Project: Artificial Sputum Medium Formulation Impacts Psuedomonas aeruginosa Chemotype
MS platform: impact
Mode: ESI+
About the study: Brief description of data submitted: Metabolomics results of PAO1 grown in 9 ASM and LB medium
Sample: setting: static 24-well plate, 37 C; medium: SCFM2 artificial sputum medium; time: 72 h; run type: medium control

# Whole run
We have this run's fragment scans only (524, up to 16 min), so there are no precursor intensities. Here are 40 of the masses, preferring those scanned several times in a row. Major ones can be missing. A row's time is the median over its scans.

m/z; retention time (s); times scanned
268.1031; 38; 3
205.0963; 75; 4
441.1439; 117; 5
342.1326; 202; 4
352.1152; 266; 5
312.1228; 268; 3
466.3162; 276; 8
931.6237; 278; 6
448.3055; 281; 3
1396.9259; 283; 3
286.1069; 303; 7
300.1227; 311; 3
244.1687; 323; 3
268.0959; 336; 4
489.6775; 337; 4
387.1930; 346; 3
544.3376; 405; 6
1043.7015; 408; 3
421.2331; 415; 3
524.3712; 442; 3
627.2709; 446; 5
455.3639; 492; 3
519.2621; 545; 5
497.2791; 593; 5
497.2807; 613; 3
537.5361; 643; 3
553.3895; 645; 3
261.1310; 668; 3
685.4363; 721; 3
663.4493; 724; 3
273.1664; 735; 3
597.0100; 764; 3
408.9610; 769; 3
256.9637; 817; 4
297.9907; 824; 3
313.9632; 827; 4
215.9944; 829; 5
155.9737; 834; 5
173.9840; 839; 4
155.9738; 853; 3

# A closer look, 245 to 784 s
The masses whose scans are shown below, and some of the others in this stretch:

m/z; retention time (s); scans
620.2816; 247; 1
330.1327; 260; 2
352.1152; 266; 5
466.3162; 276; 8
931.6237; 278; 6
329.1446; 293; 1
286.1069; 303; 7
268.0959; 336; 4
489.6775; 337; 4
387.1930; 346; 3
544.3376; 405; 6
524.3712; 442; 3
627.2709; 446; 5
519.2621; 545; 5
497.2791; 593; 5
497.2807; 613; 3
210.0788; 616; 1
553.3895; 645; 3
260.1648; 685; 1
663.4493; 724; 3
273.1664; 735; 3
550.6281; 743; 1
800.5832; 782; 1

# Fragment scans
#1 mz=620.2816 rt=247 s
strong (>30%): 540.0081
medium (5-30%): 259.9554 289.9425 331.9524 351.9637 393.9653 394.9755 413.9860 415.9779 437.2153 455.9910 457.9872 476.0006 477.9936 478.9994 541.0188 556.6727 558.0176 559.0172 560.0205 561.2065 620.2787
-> Mass differences fit C3H9N to 561.2065.

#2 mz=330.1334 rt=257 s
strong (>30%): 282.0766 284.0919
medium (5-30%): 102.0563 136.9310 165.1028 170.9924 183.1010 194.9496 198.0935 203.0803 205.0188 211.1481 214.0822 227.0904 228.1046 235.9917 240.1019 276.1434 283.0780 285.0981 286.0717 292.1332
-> Ion formula probably C18H20NO5+. Estimated probability 0.55.
Fragment ions: m/z 183.1010 C10H15O3+ loss of C8H5NO2; m/z 211.1481 C16H19+ loss of C2HNO5; m/z 227.0904 C11H15O5+ loss of C7H5N; m/z 240.1019 C15H14NO2+ loss of C3H6O3; m/z 282.0766 C16H12NO4+; m/z 284.0919 C16H14NO4+ loss of C2H6O; m/z 286.0717 C15H12NO5+ loss of C3H8

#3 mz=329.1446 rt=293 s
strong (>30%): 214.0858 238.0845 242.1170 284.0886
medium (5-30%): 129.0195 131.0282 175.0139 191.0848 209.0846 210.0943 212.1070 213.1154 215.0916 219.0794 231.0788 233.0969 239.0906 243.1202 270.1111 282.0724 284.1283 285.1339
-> Mass differences fit C2H7N to 284.0886.

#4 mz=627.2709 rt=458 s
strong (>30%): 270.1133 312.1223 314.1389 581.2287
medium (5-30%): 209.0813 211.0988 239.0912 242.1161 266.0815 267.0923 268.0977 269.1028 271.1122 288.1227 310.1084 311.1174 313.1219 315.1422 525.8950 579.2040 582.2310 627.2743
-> Mass differences fit C2H6O to 581.2287. Tentative formulas, best first: C36H39N2O8+ 0.10.

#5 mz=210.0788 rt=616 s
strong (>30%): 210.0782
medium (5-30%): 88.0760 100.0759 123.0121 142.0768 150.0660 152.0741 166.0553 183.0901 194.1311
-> The ion is C7H16NO4S+.

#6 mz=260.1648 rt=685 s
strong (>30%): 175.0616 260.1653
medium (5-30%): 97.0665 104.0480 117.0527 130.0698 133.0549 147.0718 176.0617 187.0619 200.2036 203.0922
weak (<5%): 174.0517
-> [M+H]+ of C16H21NO2; best candidate, uncertain: 2-heptyl-3-hydroxy-4(1H)-Quinolone, CCCCCCCc1nc2ccccc2c(O)c1O. Estimated probability 0.70.
Structure candidates for C16H21NO2 [M+H]+, most likely first: 2-heptyl-3-hydroxy-4(1H)-Quinolone, CCCCCCCc1nc2ccccc2c(O)c1O, p=70%; something else, p=30%
Fragment ions: m/z 104.0480 C7H6N+ loss of C9H16O2; m/z 260.1653 C16H22NO2+ precursor

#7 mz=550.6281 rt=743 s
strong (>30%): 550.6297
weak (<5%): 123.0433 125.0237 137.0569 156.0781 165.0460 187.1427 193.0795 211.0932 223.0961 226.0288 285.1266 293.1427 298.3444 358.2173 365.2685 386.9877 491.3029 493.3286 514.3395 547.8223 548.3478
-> Ion formula probably C38H80N+.

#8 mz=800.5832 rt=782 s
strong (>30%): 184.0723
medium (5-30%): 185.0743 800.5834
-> Likely the lipid PC 36:3;O (C44H82NO9P, [M+H]+). Estimated probability 0.85.
Fragment ions: m/z 184.0723 C5H15NO4P+; m/z 800.5834 C44H83NO9P+ precursor

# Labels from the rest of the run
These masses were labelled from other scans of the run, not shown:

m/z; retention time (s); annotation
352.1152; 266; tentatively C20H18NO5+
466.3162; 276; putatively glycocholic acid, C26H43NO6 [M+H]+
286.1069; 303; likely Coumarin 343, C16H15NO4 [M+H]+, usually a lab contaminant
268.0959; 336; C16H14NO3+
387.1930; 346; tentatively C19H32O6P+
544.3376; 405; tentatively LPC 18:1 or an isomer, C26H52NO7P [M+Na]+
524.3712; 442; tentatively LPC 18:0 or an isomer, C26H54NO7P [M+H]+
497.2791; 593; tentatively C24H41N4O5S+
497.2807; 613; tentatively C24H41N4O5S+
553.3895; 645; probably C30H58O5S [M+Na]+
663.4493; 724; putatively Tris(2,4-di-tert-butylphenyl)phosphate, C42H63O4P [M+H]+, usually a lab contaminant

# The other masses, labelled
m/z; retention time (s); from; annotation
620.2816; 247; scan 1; no label
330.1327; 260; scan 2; tentatively C18H20NO5+
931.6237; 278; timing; probably [2M+H]+ of the molecule that gives 466.3162 (putatively glycocholic acid)
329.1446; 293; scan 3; no label
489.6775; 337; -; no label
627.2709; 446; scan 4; no label
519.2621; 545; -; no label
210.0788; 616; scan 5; probably C7H16NO4S+
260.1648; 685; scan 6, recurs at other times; tentatively 2-heptyl-3-hydroxy-4(1H)-Quinolone, C16H21NO2 [M+H]+ (perhaps background, or a peak's tail)
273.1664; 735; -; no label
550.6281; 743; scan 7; tentatively C38H80N+
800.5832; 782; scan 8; likely PC 36:3;O, C44H82NO9P [M+H]+

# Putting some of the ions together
- At 276 s, 2 masses probably come from one molecule, putatively glycocholic acid (C26H43NO6): 466.3162 [M+H]+ and 931.6237 [2M+H]+.